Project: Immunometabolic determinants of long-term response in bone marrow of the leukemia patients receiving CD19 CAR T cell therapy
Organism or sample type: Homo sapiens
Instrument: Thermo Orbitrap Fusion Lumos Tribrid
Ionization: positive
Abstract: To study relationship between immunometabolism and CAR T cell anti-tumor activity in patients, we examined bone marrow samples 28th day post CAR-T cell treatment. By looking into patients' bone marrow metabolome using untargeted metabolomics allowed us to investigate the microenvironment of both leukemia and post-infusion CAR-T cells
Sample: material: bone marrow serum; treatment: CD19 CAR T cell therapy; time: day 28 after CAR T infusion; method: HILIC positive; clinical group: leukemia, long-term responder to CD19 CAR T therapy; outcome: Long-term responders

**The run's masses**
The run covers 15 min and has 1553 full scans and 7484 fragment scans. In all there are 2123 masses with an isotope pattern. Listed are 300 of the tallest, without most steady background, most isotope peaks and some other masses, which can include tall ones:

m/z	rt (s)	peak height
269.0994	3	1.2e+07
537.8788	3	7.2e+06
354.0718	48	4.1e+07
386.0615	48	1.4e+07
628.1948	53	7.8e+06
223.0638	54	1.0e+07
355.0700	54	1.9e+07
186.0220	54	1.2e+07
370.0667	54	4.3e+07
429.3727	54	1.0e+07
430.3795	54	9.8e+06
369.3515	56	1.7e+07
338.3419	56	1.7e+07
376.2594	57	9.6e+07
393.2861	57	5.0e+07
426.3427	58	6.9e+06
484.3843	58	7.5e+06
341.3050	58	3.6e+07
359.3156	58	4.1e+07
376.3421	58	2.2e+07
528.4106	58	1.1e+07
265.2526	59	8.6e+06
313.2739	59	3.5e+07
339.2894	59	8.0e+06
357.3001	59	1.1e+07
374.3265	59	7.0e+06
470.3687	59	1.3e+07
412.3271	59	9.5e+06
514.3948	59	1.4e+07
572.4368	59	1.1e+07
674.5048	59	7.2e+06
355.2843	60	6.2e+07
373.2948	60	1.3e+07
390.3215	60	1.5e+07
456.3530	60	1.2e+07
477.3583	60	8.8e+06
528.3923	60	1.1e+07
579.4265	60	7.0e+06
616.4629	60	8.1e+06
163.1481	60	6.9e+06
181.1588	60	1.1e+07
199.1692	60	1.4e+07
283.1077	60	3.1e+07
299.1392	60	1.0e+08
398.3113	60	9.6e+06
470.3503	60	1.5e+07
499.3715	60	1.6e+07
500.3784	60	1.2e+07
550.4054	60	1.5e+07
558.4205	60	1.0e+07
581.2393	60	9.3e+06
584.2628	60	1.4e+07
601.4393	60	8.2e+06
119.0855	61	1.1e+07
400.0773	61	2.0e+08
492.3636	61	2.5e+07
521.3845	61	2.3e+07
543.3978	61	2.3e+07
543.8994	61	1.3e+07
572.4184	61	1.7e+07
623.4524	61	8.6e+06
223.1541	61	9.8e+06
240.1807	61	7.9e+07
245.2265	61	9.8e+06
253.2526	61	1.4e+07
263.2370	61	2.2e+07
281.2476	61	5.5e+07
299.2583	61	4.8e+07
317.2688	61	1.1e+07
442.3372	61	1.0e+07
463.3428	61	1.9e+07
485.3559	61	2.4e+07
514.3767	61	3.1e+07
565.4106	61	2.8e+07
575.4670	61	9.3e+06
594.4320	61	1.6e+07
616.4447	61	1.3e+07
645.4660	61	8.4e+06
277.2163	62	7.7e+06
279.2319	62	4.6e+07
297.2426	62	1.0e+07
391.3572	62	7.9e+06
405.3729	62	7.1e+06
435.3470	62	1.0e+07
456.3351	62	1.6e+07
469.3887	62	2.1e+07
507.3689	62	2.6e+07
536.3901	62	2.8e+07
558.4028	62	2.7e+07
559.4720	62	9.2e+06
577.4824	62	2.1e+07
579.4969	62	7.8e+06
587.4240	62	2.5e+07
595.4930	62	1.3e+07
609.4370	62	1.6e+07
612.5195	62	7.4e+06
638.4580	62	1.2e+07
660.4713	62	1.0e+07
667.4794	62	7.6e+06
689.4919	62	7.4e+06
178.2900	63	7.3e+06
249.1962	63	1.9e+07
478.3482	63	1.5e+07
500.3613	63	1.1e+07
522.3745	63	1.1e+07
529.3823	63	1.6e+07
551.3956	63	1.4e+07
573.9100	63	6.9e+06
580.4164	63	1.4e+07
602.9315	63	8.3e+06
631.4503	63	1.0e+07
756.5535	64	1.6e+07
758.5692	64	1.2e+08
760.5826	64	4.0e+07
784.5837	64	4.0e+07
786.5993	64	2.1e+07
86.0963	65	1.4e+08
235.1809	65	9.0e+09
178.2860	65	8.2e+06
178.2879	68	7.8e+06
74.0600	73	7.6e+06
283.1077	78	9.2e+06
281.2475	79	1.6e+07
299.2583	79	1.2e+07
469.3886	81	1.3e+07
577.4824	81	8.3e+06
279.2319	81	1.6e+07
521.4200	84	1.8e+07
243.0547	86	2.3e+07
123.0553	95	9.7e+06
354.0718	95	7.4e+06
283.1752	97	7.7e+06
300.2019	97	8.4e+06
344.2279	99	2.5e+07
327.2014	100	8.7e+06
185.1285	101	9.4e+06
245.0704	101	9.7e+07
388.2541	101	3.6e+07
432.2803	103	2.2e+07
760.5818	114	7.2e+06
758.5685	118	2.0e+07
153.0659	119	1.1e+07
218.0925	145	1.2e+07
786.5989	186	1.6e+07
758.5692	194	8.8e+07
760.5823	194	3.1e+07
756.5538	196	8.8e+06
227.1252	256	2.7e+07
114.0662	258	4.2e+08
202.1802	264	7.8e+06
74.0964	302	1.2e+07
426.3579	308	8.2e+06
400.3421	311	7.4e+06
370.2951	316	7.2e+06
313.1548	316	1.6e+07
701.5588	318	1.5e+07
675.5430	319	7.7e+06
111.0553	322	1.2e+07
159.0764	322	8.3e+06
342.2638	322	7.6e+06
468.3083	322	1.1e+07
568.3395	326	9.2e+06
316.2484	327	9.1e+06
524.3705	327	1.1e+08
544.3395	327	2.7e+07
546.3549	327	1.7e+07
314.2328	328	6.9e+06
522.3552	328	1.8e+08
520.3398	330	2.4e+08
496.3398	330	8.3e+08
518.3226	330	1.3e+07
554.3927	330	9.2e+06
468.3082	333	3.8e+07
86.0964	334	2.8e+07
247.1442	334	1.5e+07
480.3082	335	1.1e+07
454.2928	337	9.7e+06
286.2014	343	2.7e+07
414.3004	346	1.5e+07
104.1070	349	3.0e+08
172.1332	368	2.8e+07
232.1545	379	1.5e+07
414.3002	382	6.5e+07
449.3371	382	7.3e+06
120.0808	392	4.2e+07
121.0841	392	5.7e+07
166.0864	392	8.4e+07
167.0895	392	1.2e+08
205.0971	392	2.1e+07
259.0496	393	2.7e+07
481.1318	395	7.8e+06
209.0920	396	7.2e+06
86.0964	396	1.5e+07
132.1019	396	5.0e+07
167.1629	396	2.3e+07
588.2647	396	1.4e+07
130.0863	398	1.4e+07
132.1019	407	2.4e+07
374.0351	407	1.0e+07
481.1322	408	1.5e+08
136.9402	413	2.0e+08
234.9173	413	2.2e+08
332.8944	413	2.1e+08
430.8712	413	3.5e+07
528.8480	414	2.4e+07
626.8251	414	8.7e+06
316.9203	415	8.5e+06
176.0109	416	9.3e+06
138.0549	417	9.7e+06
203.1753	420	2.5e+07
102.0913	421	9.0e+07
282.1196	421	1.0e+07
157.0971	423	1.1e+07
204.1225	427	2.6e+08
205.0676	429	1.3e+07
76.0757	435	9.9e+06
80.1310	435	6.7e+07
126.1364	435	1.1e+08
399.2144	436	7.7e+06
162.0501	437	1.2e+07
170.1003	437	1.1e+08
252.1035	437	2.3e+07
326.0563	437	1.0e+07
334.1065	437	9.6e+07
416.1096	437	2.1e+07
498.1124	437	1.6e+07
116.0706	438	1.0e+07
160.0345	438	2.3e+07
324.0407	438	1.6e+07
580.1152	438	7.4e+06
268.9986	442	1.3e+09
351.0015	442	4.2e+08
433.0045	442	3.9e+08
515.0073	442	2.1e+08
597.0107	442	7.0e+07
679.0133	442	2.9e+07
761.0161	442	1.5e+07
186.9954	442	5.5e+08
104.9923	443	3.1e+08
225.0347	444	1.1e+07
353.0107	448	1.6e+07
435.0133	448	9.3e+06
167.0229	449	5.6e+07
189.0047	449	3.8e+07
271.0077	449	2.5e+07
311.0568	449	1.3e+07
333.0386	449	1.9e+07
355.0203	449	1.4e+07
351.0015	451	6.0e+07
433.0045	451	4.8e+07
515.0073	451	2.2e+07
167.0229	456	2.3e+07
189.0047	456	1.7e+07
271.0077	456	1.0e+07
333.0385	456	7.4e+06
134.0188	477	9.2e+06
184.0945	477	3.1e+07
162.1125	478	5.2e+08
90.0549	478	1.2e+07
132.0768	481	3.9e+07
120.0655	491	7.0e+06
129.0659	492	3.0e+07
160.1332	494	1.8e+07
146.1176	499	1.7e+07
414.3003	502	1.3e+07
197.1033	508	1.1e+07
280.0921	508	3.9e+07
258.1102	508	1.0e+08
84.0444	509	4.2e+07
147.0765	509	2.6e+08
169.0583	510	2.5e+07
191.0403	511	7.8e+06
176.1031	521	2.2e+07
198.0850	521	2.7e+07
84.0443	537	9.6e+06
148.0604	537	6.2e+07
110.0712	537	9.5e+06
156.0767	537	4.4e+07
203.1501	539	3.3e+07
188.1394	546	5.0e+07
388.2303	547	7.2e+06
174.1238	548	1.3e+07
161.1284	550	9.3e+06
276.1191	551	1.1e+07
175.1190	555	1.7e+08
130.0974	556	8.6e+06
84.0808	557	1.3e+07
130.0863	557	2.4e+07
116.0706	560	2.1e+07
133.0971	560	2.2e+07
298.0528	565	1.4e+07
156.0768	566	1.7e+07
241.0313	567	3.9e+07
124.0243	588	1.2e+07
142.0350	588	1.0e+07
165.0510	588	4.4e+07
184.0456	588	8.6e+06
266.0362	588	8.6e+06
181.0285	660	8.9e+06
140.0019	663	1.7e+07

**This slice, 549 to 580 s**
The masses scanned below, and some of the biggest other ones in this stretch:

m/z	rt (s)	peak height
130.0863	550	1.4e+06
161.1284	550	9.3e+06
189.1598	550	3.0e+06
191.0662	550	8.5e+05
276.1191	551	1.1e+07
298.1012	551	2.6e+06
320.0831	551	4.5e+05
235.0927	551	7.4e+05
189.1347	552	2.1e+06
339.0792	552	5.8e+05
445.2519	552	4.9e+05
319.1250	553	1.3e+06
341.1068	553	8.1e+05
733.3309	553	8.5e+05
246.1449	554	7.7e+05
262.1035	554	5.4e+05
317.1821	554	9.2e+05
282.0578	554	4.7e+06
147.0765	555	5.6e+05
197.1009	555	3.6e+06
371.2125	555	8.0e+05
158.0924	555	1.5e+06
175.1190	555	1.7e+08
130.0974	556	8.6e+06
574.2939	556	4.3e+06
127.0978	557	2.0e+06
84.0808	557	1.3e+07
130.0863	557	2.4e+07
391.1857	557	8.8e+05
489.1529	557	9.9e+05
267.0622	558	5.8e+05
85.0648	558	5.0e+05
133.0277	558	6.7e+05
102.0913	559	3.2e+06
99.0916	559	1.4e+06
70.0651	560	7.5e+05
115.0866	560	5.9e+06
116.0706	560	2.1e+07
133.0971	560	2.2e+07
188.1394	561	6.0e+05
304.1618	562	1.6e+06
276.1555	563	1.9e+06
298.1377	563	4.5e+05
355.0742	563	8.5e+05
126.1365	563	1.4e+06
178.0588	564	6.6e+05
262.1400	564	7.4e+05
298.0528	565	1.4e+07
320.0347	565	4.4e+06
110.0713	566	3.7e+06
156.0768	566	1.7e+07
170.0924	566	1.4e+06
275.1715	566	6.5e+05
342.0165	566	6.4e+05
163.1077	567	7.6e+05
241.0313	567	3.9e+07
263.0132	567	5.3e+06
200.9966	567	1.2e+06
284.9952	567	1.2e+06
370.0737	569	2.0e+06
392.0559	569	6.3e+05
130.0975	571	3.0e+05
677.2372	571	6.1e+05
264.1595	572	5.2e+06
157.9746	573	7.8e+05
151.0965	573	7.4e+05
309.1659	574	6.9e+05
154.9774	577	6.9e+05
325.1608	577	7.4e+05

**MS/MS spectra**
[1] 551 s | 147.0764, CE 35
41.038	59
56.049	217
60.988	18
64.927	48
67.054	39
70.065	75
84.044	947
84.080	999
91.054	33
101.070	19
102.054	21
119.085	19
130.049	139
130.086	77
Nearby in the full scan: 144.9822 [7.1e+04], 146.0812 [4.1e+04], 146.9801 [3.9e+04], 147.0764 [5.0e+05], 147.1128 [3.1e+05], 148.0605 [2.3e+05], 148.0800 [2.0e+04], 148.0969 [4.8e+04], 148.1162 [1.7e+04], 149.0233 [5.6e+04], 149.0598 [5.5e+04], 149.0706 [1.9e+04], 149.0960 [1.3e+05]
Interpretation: Ion formula C5H11N2O3+; adduct and structure open. (p = 1.00). Class: Carboxylic acids and derivatives.
Peaks:
  41.038 C3H5+
  56.049 C3H6N+ (loss of C2H5NO3)
  70.065 C4H8N+ (loss of CH3NO3)
  84.044 C4H6NO+ (loss of CH5NO2)
  130.049 C5H8NO3+ (loss of NH3)

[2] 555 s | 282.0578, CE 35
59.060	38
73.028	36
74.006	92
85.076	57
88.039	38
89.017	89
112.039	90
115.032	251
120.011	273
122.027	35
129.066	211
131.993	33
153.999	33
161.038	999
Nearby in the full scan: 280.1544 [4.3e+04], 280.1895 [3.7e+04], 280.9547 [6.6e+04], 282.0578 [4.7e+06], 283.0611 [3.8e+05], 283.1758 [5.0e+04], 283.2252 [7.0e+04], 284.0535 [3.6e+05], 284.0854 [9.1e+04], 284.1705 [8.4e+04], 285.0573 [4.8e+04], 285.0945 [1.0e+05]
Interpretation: Ion C8H16N3O4S2+, likely [M+H]+ of C8H15N3O4S2; structure open. (p = 0.99). Class: Carboxylic acids and derivatives.
Structure candidates for C8H15N3O4S2 [M+H]+, most likely first:
  CC(N)=NC(CSSCC(N)C(=O)O)C(=O)O (in silico): 0.18
  NC=CC(N)(CSSCC(N)C(=O)O)C(=O)O: 0.06
  something else: 0.76
Peaks:
  74.006 C2H4NS+
  85.076 C4H9N2+
  89.017 C2H5N2S+
  112.039 C5H6NO2+
  115.032 C4H7N2S+
  120.011 C3H6NO2S+
  129.066 C5H9N2O2+
  161.038 C5H9N2O2S+

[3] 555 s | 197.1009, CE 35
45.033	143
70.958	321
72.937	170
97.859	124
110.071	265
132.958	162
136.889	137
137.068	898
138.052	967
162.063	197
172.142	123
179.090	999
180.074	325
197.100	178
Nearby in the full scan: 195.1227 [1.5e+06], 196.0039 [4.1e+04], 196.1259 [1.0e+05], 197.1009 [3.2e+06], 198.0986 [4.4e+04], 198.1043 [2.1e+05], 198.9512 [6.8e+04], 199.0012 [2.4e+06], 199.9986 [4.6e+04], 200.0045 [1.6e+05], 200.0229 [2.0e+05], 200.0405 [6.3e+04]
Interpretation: Level 3: C6H14N4O2 | [M+Na]+ | Arginine or isomer | N=C(N)NCCCC(N)C(=O)O.
Peaks:
  110.071 C5H8N3+
  137.068 C5H10N2NaO+ (loss of CH4N2O)
  138.052 C5H9NNaO2+ (loss of CH5N3)
  179.090 C6H12N4NaO+ (loss of H2O)
  180.074 C6H11N3NaO2+ (loss of NH3)
  197.100 C6H14N4NaO2+ (precursor)

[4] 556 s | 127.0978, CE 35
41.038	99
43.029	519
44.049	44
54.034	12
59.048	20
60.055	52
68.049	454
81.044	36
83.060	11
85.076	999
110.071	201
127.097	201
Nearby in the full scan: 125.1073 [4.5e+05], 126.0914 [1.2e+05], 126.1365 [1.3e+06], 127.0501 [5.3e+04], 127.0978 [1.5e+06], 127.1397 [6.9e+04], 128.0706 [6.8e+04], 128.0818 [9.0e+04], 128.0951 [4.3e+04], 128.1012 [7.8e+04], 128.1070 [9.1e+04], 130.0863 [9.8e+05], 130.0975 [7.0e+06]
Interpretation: Ion C5H11N4+, likely [M+H]+ of C5H10N4; structure open. (p = 0.98).
Structure candidates for C5H10N4 [M+H]+, most likely first:
  2-(3-cyanopropyl)guanidine, N#CCCCN=C(N)N: 0.50
  CC1CC=NN1C(=N)N (in silico): 0.03
  something else: 0.47
Peaks:
  41.038 C3H5+ (loss of C2H6N4)
  44.049 C2H6N+ (loss of C3H5N3)
  68.049 C4H6N+ (loss of CH5N3)
  85.076 C4H9N2+ (loss of CH2N2)
  110.071 C5H8N3+ (loss of NH3)
  127.097 C5H11N4+ (precursor)

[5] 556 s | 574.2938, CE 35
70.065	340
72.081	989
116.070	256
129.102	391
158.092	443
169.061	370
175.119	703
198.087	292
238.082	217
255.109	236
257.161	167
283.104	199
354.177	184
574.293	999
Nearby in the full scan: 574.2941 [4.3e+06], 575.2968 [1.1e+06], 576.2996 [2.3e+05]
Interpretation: Ion C22H40N9O9+, likely [M+H]+ of C22H39N9O9; structure open. (p = 0.99). Class: Polypeptides.
Peaks:
  70.065 C4H8N+
  72.081 C4H10N+
  116.070 C5H10NO2+
  129.102 C6H13N2O+
  158.092 C6H12N3O2+
  169.061 C7H9N2O3+
  175.119 C6H15N4O2+
  198.087 C8H12N3O3+
  257.161 C11H21N4O3+
  354.177 C15H24N5O5+
  574.293 C22H40N9O9+ (precursor)

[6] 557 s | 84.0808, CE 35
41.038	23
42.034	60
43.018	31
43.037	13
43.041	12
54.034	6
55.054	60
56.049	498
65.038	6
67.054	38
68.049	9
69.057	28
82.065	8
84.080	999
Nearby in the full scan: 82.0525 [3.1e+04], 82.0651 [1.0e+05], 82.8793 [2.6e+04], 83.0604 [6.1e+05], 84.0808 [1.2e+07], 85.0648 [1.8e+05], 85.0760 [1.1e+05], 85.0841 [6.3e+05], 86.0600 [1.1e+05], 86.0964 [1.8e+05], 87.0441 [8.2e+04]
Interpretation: Ion formula C5H10N+; adduct and structure open. (p = 1.00).
Peaks:
  41.038 C3H5+ (loss of C2H5N)
  42.034 C2H4N+ (loss of C3H6)
  55.054 C4H7+ (loss of CH3N)
  56.049 C3H6N+ (loss of C2H4)
  67.054 C5H7+ (loss of NH3)
  84.080 C5H10N+ (precursor)

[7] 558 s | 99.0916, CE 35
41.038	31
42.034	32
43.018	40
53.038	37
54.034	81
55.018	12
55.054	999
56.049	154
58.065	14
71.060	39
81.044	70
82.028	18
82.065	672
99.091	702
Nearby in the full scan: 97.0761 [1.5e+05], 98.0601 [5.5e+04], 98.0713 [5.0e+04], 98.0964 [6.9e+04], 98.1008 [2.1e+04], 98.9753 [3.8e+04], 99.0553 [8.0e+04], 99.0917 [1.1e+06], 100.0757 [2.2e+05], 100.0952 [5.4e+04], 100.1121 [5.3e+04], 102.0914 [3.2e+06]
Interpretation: Ion formula C5H11N2+; adduct and structure open. (p = 1.00).
Structure candidates for C5H10N2 [M+H]+, most likely first:
  5-aminopentanenitrile, N#CCCCCN: 0.44
  something else: 0.56
Peaks:
  54.034 C3H4N+ (loss of C2H7N)
  55.054 C4H7+ (loss of CH4N2)
  56.049 C3H6N+ (loss of C2H5N)
  82.065 C5H8N+ (loss of NH3)
  99.091 C5H11N2+ (precursor)

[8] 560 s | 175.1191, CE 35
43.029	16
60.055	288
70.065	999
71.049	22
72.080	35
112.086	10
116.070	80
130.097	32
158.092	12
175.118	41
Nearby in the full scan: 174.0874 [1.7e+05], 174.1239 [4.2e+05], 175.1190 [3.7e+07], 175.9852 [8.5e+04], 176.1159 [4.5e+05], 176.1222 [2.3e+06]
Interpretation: Appears at about the same time as scan 3, and the two masses fit one molecule, C6H14N4O2, as [M+Na]+ there and [M+H]+ here. Putatively Arginine (C6H14N4O2, [M+H]+): N=C(N)NCCCC(N)C(=O)O. Belongs to Organic acids and derivatives / Carboxylic acids and derivatives.
Peaks:
  70.065 C4H8N+
  71.049 C4H7O+
  72.080 C4H10N+
  112.086 C5H10N3+ (loss of CH5NO2)
  116.070 C5H10NO2+ (piece *CCCC(N)C(=O)O)
  130.097 C5H12N3O+ (loss of CH3NO)
  175.118 C6H15N4O2+ (precursor)

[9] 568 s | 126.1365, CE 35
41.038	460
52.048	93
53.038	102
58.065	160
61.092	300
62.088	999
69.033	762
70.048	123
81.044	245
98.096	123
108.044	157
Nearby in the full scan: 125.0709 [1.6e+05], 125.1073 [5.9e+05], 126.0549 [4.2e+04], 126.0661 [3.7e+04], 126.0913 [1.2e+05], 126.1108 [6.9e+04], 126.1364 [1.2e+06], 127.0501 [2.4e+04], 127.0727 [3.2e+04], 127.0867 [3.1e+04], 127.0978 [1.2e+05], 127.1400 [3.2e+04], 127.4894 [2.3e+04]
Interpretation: No confident formula. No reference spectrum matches.

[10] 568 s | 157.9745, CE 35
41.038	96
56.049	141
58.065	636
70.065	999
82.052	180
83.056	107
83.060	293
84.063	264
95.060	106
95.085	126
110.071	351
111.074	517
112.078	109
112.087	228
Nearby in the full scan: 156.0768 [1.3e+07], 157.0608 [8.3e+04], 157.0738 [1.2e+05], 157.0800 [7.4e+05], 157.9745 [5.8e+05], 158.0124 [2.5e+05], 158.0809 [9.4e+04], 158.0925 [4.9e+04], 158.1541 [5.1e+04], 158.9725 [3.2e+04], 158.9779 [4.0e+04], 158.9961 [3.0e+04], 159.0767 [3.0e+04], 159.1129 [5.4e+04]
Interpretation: No confident formula. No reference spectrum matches.

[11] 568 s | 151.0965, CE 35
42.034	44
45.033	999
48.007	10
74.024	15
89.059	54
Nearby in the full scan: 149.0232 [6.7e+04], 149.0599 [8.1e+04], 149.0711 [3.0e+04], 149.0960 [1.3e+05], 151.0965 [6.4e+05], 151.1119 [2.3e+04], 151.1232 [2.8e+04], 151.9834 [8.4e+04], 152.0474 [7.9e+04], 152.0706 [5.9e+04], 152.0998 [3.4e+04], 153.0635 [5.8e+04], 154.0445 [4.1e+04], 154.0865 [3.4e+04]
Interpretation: Likely Triethylene glycol, OCCOCCOCCO (C6H14O4, [M+H]+). (p = 0.77). Class: Organooxygen compounds.
Structure candidates for C6H14O4 [M+H]+, most likely first:
  Triethylene glycol, OCCOCCOCCO: 0.77
  something else: 0.23
Peaks:
  45.033 C2H5O+
  89.059 C4H9O2+ (piece *CCOCCO)

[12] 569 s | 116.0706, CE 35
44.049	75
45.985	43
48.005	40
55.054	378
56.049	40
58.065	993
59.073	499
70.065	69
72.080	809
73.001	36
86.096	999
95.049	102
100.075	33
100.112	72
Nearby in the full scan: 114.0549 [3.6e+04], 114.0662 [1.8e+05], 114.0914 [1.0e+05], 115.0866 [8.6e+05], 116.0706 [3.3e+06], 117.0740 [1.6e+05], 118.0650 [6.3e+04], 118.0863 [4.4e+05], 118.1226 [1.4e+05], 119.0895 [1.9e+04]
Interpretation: Ion formula C5H10NO2+; adduct and structure open. Possibly formed in the source. (p = 0.99).
Peaks:
  44.049 C2H6N+ (loss of C3H4O2)
  55.054 C4H7+ (loss of CH3NO2)
  56.049 C3H6N+ (loss of C2H4O2)
  58.065 C3H8N+ (loss of C2H2O2)
  70.065 C4H8N+ (loss of CH2O2)
  72.080 C4H10N+ (loss of CO2)

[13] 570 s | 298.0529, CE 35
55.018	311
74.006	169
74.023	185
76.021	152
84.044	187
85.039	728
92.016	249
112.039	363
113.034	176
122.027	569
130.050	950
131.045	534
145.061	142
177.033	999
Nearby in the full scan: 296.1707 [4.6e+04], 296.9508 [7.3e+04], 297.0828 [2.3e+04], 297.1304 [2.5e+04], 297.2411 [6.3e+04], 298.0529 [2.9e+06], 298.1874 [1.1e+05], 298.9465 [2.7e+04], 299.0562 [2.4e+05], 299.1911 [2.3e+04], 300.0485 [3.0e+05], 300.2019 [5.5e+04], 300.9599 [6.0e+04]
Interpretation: [M+H]+ of C8H15N3O5S2; probably Cystinylglycine, NC(CSSCC(N)C(=O)NCC(=O)O)C(=O)O or a near isomer. (p = 0.83). Class: Carboxylic acids and derivatives.
Peaks:
  55.018 C3H3O+
  74.006 C2H4NS+
  74.023 C2H4NO2+
  76.021 C2H6NS+
  84.044 C4H6NO+
  85.039 C3H5N2O+
  92.016 C2H6NOS+
  112.039 C5H6NO2+
  113.034 C4H5N2O2+
  122.027 C3H8NO2S+
  130.050 C5H8NO3+
  131.045 C4H7N2O3+
  145.061 C5H9N2O3+
  177.033 C5H9N2O3S+

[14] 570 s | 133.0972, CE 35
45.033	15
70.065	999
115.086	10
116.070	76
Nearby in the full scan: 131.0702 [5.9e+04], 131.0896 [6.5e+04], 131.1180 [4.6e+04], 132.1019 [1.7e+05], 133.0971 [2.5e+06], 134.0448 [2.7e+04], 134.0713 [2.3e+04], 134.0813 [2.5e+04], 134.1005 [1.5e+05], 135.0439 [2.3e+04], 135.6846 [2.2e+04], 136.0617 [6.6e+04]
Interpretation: Likely Ornithine, NCCCC(N)C(=O)O (C5H12N2O2, [M+H]+). (p = 0.83). Class: Carboxylic acids and derivatives.
Structure candidates for C5H12N2O2 [M+H]+, most likely first:
  Ornithine, NCCCC(N)C(=O)O: 0.83
  something else: 0.17
Peaks:
  70.065 C4H8N+ (loss of CH5NO2)
  116.070 C5H10NO2+ (loss of NH3)

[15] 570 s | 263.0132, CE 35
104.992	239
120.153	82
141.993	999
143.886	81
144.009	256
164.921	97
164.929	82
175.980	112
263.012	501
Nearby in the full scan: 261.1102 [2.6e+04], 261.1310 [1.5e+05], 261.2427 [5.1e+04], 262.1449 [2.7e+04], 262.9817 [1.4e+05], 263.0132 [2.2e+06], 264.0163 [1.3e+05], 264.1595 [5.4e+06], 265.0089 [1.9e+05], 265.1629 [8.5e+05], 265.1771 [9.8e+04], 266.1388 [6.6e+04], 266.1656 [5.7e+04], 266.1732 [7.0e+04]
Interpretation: Likely Cystine, NC(CSSCC(N)C(=O)O)C(=O)O (C6H12N2O4S2, [M+Na]+). (p = 0.88). Class: Carboxylic acids and derivatives.
Structure candidates for C6H12N2O4S2 [M+Na]+, most likely first:
  Cystine, NC(CSSCC(N)C(=O)O)C(=O)O: 0.88
  something else: 0.12
Peaks:
  141.993 C3H5NNaO2S+
  144.009 C3H7NNaO2S+
  164.929 CH2NaO4S2+ (loss of C5H10N2)
  175.980 C3H7NNaO2S2+ (loss of C3H5NO2)
  263.012 C6H12N2NaO4S2+ (precursor)

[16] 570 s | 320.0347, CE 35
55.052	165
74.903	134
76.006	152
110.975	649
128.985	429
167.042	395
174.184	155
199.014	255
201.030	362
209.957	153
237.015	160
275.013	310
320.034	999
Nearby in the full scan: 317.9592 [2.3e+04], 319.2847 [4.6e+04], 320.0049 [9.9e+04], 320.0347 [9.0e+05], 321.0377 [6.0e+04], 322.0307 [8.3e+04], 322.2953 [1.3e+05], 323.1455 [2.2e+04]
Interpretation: Elutes with scan 13, and the two masses fit one molecule, C8H15N3O5S2, as [M+H]+ there and [M+Na]+ here. [M+Na]+ of C8H15N3O5S2; probably Cystinylglycine, NC(CSSCC(N)C(=O)NCC(=O)O)C(=O)O or a near isomer. (p = 0.77). Class: Carboxylic acids and derivatives. This ion alone may not settle the call.
Peaks:
  76.006 C4N2+•
  110.975 CH3O4S+
  128.985 CH5O5S+
  167.042 C5H8N2NaO3+
  199.014 C5H8N2NaO3S+
  201.030 C5H10N2NaO3S+
  275.013 C7H12N2NaO4S2+ (loss of CH3NO)
  320.034 C8H15N3NaO5S2+ (precursor)

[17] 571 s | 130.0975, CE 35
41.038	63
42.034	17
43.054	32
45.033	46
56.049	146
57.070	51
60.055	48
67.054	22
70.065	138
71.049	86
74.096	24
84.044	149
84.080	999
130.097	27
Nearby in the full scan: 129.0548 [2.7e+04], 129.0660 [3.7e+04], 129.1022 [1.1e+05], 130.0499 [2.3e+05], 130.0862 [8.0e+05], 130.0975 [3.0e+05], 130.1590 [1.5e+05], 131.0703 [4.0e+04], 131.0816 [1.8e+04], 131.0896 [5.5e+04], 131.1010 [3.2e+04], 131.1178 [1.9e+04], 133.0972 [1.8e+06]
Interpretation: Ion formula C5H12N3O+; adduct and structure open. Possibly formed in the source. The spectrum may be mixed.

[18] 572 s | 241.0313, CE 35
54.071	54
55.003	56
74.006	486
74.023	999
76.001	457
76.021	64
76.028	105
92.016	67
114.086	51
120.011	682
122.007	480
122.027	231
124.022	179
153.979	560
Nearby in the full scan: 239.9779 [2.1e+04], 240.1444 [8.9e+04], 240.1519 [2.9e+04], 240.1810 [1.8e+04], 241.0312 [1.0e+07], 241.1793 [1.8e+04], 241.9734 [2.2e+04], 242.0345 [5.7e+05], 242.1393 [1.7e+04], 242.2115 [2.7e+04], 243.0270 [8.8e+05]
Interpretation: Comes out with scan 15, and together they fit one molecule, C6H12N2O4S2, as [M+Na]+ there and [M+H]+ here. Likely Cystine, NC(CSSCC(N)C(=O)O)C(=O)O (C6H12N2O4S2, [M+H]+). (p = 0.88). Class: Carboxylic acids and derivatives.
Structure candidates for C6H12N2O4S2 [M+H]+, most likely first:
  Cystine, NC(CSSCC(N)C(=O)O)C(=O)O: 0.88
  something else: 0.12
Peaks:
  74.006 C2H4NS+
  74.023 C2H4NO2+
  76.021 C2H6NS+
  92.016 C2H6NOS+
  120.011 C3H6NO2S+
  122.027 C3H8NO2S+

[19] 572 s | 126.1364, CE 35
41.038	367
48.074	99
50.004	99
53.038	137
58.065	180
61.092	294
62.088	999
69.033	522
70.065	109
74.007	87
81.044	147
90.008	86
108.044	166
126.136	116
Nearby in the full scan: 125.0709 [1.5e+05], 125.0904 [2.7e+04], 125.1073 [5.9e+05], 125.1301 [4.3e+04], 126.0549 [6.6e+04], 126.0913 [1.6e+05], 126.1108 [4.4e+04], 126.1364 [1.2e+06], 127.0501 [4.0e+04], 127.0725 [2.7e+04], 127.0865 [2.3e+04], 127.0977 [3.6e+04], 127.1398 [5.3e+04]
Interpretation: No confident formula. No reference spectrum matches.

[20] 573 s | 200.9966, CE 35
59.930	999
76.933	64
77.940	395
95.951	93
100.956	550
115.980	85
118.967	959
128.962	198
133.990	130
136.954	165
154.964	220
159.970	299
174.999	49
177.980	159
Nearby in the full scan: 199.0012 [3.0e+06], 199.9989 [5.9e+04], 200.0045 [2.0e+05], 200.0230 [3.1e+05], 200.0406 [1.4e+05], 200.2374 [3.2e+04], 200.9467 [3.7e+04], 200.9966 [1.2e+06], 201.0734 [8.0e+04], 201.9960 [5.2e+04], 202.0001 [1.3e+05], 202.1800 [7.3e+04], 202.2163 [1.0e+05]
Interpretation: Reads as inorganic or metal-containing ion. (p = 0.80)

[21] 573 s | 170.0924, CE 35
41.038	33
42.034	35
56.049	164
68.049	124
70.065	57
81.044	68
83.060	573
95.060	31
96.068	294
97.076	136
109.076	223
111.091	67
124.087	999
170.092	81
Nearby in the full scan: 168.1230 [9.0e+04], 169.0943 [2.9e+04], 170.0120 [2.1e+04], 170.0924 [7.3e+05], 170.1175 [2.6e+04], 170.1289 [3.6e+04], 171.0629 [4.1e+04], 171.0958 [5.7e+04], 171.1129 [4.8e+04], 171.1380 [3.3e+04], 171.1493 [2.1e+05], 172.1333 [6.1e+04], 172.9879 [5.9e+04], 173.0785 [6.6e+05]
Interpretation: Likely 1-Methyl-L-histidine, Cn1cnc(CC(N)C(=O)O)c1 (C7H11N3O2, [M+H]+). (p = 0.88). Class: Carboxylic acids and derivatives.
Structure candidates for C7H11N3O2 [M+H]+, most likely first:
  1-Methyl-L-histidine, Cn1cnc(CC(N)C(=O)O)c1: 0.88
  something else: 0.12
Peaks:
  56.049 C3H6N+
  68.049 C4H6N+
  70.065 C4H8N+
  81.044 C4H5N2+ (piece *c1cn(C)cn1)
  83.060 C4H7N2+ (piece *c1cn(C)cn1)
  97.076 C5H9N2+ (piece *Cc1cn(C)cn1)
  109.076 C6H9N2+ (loss of CH3NO2)
  111.091 C6H11N2+ (loss of CHNO2)
  124.087 C6H10N3+ (loss of CH2O2)
  170.092 C7H12N3O2+ (precursor)

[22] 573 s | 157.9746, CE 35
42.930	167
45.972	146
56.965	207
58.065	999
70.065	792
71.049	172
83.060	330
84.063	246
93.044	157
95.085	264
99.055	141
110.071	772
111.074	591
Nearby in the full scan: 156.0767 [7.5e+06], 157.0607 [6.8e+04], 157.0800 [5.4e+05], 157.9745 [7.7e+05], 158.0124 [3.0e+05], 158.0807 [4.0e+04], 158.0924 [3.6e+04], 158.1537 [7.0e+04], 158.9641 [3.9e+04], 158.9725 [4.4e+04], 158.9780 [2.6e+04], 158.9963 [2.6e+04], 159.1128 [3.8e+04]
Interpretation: No confident formula. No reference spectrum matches.

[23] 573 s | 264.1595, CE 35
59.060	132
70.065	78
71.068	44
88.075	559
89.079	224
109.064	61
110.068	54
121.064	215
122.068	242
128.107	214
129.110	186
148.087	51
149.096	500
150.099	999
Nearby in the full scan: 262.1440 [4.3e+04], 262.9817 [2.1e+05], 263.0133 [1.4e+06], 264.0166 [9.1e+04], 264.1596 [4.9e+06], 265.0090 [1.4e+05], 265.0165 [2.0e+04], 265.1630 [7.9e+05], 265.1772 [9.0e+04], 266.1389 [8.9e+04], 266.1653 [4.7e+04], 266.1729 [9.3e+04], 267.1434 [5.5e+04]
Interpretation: Ion C15H22NO3+, likely [M+H]+ of C15H21NO3; structure open. Some main peaks are unassigned, so the spectrum may be mixed.

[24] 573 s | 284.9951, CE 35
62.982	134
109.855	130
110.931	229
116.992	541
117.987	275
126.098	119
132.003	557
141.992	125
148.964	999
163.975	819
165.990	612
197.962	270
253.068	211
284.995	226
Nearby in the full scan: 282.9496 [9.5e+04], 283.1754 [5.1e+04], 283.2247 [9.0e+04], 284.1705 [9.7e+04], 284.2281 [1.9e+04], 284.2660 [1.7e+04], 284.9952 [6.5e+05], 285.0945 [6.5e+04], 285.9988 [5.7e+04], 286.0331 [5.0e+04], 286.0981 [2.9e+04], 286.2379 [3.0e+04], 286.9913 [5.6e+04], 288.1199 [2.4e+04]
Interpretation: Elutes with scan 15, and together they fit one molecule, C6H12N2O4S2, as [M+Na]+ there and [M+2Na-H]+ here. Going by this scan only: Reads as inorganic or metal-containing ion. (p = 0.80)

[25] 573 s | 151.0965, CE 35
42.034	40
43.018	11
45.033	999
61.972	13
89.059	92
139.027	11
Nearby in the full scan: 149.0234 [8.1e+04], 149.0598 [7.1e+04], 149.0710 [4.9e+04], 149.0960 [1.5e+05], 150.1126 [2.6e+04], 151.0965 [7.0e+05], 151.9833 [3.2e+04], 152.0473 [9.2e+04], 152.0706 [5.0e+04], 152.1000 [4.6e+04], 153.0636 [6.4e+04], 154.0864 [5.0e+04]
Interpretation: Likely Triethylene glycol, OCCOCCOCCO (C6H14O4, [M+H]+). (p = 0.77). Class: Organooxygen compounds.
Structure candidates for C6H14O4 [M+H]+, most likely first:
  Triethylene glycol, OCCOCCOCCO: 0.77
  something else: 0.23
Peaks:
  45.033 C2H5O+
  89.059 C4H9O2+ (piece *CCOCCO)

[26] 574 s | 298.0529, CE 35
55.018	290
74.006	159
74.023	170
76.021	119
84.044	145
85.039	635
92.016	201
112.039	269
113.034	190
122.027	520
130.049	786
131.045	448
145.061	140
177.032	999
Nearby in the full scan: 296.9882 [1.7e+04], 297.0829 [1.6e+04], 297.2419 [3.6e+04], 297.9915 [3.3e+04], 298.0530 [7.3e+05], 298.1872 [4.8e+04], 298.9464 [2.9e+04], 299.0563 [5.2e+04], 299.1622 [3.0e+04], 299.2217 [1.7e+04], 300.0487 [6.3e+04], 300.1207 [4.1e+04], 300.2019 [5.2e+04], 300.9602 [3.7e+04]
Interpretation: [M+H]+ of C8H15N3O5S2; probably Cystinylglycine, NC(CSSCC(N)C(=O)NCC(=O)O)C(=O)O or a near isomer. (p = 0.83). Class: Carboxylic acids and derivatives.
Peaks:
  55.018 C3H3O+
  74.006 C2H4NS+
  74.023 C2H4NO2+
  76.021 C2H6NS+
  84.044 C4H6NO+
  85.039 C3H5N2O+
  92.016 C2H6NOS+
  112.039 C5H6NO2+
  113.034 C4H5N2O2+
  122.027 C3H8NO2S+
  130.049 C5H8NO3+
  131.045 C4H7N2O3+
  145.061 C5H9N2O3+
  177.032 C5H9N2O3S+

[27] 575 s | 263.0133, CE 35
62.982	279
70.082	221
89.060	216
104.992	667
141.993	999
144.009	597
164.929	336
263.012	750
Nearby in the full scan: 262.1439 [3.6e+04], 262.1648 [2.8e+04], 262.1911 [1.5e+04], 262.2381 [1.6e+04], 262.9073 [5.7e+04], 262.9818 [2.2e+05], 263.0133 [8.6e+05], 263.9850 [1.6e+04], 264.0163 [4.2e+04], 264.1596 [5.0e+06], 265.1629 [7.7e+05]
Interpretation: Likely Cystine, NC(CSSCC(N)C(=O)O)C(=O)O (C6H12N2O4S2, [M+Na]+). This scan alone may not settle the call. (p = 0.83).
Structure candidates for C6H12N2O4S2 [M+Na]+, most likely first:
  Cystine, NC(CSSCC(N)C(=O)O)C(=O)O: 0.83
  something else: 0.17
Peaks:
  89.060 C4H9O2+
  141.993 C3H5NNaO2S+
  144.009 C3H7NNaO2S+
  263.012 C6H12N2NaO4S2+ (precursor)

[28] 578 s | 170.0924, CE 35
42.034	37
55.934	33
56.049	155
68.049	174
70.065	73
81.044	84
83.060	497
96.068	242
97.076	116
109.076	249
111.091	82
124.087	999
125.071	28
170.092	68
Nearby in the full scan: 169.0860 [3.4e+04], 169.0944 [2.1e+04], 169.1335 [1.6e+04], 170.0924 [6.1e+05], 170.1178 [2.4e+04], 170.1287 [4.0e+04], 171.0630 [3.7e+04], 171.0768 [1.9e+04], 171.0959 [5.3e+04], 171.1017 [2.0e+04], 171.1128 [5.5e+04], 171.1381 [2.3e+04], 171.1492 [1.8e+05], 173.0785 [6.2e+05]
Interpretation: Likely 1-Methyl-L-histidine, Cn1cnc(CC(N)C(=O)O)c1 (C7H11N3O2, [M+H]+). (p = 0.88). Class: Carboxylic acids and derivatives.
Structure candidates for C7H11N3O2 [M+H]+, most likely first:
  1-Methyl-L-histidine, Cn1cnc(CC(N)C(=O)O)c1: 0.88
  something else: 0.12
Peaks:
  56.049 C3H6N+
  68.049 C4H6N+
  70.065 C4H8N+
  81.044 C4H5N2+ (piece *c1cn(C)cn1)
  83.060 C4H7N2+ (piece *c1cn(C)cn1)
  97.076 C5H9N2+ (piece *Cc1cn(C)cn1)
  109.076 C6H9N2+ (loss of CH3NO2)
  111.091 C6H11N2+ (loss of CHNO2)
  124.087 C6H10N3+ (loss of CH2O2)
  170.092 C7H12N3O2+ (precursor)

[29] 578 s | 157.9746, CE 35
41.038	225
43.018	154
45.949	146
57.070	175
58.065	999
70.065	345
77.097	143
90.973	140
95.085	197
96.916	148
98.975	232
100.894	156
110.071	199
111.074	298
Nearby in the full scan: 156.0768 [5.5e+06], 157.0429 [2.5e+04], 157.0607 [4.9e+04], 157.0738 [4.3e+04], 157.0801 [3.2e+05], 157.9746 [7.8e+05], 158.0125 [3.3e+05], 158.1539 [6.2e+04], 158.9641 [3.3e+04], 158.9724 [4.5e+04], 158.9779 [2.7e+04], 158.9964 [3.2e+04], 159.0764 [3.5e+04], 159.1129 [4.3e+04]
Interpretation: No confident formula. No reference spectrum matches.

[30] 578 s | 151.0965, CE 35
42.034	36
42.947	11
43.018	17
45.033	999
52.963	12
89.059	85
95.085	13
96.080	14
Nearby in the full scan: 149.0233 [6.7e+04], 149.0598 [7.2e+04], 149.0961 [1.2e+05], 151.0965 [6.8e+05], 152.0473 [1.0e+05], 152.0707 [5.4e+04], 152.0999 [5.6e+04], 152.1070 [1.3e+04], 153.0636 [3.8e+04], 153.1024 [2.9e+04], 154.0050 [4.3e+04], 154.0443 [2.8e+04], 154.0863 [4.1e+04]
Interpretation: Likely Triethylene glycol, OCCOCCOCCO (C6H14O4, [M+H]+). (p = 0.77). Class: Organooxygen compounds.
Structure candidates for C6H14O4 [M+H]+, most likely first:
  Triethylene glycol, OCCOCCOCCO: 0.77
  something else: 0.23
Peaks:
  45.033 C2H5O+
  89.059 C4H9O2+ (piece *CCOCCO)

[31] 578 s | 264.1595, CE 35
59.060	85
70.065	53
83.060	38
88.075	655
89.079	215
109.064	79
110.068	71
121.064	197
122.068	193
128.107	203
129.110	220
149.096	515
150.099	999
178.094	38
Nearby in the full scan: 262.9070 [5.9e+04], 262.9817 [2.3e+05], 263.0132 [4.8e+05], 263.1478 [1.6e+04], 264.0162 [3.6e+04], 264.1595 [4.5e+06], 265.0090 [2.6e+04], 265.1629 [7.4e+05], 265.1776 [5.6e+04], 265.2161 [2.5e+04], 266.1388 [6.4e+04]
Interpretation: Ion C15H22NO3+, likely [M+H]+ of C15H21NO3; structure open. Some main peaks are unassigned, so the spectrum may be mixed.

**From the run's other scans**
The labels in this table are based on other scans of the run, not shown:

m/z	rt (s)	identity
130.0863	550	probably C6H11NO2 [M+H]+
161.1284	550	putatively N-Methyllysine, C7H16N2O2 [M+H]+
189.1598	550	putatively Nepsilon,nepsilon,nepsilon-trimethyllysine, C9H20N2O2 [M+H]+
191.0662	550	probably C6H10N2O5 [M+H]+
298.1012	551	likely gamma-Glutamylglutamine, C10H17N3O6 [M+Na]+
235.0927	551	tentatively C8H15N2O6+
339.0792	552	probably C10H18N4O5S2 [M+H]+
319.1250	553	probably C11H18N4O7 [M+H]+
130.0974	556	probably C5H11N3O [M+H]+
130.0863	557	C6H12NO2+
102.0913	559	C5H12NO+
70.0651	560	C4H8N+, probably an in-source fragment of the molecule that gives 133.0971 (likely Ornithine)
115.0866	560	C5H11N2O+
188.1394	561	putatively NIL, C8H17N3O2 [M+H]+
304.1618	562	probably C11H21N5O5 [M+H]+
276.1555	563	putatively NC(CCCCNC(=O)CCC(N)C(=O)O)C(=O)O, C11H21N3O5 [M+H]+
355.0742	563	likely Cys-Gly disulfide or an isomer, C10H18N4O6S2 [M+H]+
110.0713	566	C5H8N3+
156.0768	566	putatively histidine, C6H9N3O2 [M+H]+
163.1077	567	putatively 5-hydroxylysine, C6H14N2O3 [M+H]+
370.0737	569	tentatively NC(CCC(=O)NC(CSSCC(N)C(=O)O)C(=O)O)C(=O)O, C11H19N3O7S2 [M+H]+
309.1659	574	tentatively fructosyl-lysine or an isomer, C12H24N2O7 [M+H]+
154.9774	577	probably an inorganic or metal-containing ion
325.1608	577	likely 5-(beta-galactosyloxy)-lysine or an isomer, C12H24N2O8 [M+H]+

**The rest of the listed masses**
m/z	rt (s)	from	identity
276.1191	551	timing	probably [M+H]+ of the molecule that gives 298.1012 (likely gamma-Glutamylglutamine)
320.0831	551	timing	probably [M+2Na-H]+ of the molecule that gives 298.1012 (likely gamma-Glutamylglutamine)
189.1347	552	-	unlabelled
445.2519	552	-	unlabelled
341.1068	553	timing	probably [M+Na]+ of the molecule that gives 319.1250 (C11H18N4O7)
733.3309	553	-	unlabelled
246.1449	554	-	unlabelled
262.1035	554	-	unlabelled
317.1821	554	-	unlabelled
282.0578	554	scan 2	probably C8H15N3O4S2 [M+H]+
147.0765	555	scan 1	C5H11N2O3+
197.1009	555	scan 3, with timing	probably [M+Na]+ of the molecule that gives 175.1190 (putatively Arginine)
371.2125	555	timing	probably [2M+Na]+ of the molecule that gives 175.1190 (putatively Arginine)
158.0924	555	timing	probably an in-source fragment of the molecule that gives 574.2939 (C22H39N9O9)
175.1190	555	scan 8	putatively Arginine, C6H14N4O2 [M+H]+
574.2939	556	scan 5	probably C22H39N9O9 [M+H]+
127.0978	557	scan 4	probably C5H10N4 [M+H]+
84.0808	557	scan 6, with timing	probably [M+H-H2O]+ of the molecule that gives 102.0913 (C5H11NO)
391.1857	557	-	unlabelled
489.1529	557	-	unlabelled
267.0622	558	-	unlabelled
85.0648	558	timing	probably [M+H-NH3]+ of the molecule that gives 102.0913 (C5H11NO)
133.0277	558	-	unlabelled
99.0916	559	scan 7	C5H11N2+
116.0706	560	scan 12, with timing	probably [M+H-NH3]+ of the molecule that gives 133.0971 (likely Ornithine)
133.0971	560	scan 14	likely Ornithine, C5H12N2O2 [M+H]+
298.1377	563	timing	probably [M+Na]+ of the molecule that gives 276.1555 (putatively NC(CCCCNC(=O)CCC(N)C(=O)O)C(=O)O)
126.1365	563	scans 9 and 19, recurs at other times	unlabelled (perhaps background, or a peak's tail)
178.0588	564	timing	probably [M+Na]+ of the molecule that gives 156.0768 (putatively histidine)
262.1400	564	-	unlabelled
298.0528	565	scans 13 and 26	likely Cystinylglycine or an isomer, C8H15N3O5S2 [M+H]+
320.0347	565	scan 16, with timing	probably [M+Na]+ of the molecule that gives 298.0528 (likely Cystinylglycine or an isomer)
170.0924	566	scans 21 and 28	likely 1-Methyl-L-histidine, C7H11N3O2 [M+H]+
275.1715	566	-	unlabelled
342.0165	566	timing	probably [M+2Na-H]+ of the molecule that gives 298.0528 (likely Cystinylglycine or an isomer)
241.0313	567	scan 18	likely Cystine, C6H12N2O4S2 [M+H]+
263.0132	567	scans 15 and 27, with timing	probably [M+Na]+ of the molecule that gives 241.0313 (likely Cystine)
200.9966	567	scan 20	probably an inorganic or metal-containing ion
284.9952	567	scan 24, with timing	probably [M+2Na-H]+ of the molecule that gives 241.0313 (likely Cystine)
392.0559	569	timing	probably [M+Na]+ of the molecule that gives 370.0737 (tentatively NC(CCC(=O)NC(CSSCC(N)C(=O)O)C(=O)O)C(=O)O)
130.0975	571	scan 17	probably C5H12N3O+ (the spectrum may be mixed)
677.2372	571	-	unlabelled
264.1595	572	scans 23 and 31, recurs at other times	probably C15H21NO3 [M+H]+ (the spectrum may be mixed) (perhaps background, or a peak's tail)
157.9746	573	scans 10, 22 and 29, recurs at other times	unlabelled (perhaps background, or a peak's tail)
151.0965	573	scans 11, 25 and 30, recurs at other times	likely Triethylene glycol, C6H14O4 [M+H]+, usually a lab contaminant (perhaps background, or a peak's tail)

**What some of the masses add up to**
- At 551 s, 3 masses probably come from one molecule, likely gamma-Glutamylglutamine (C10H17N3O6): 298.1012 [M+Na]+, 276.1191 [M+H]+ and 320.0831 [M+2Na-H]+.
- At 553 s, 2 masses probably come from one molecule, C11H18N4O7: 319.1250 [M+H]+ and 341.1068 [M+Na]+.
- At 555 s, 3 masses probably come from one molecule, putatively Arginine (C6H14N4O2): 175.1190 [M+H]+, 197.1009 [M+Na]+ and 371.2125 [2M+Na]+.
- At 556 s, 2 masses probably come from one molecule, C22H39N9O9: 574.2939 [M+H]+ and 158.0924 fragment.
- At 559 s, 3 masses probably come from one molecule, C5H11NO: 102.0913 [M+H]+, 84.0808 [M+H-H2O]+ and 85.0648 [M+H-NH3]+.
- At 560 s, 3 masses probably come from one molecule, likely Ornithine (C5H12N2O2): 133.0971 [M+H]+, 116.0706 [M+H-NH3]+ and 70.0651 fragment.
- At 563 s, 2 masses probably come from one molecule, putatively NC(CCCCNC(=O)CCC(N)C(=O)O)C(=O)O (C11H21N3O5): 276.1555 [M+H]+ and 298.1377 [M+Na]+.
- At 565 s, 3 masses probably come from one molecule, likely Cystinylglycine or an isomer (C8H15N3O5S2): 298.0528 [M+H]+, 320.0347 [M+Na]+ and 342.0165 [M+2Na-H]+.
- At 566 s, 2 masses probably come from one molecule, putatively histidine (C6H9N3O2): 156.0768 [M+H]+ and 178.0588 [M+Na]+.
- At 567 s, 3 masses probably come from one molecule, likely Cystine (C6H12N2O4S2): 241.0313 [M+H]+, 263.0132 [M+Na]+ and 284.9952 [M+2Na-H]+.
- At 569 s, 2 masses probably come from one molecule, tentatively NC(CCC(=O)NC(CSSCC(N)C(=O)O)C(=O)O)C(=O)O (C11H19N3O7S2): 370.0737 [M+H]+ and 392.0559 [M+Na]+.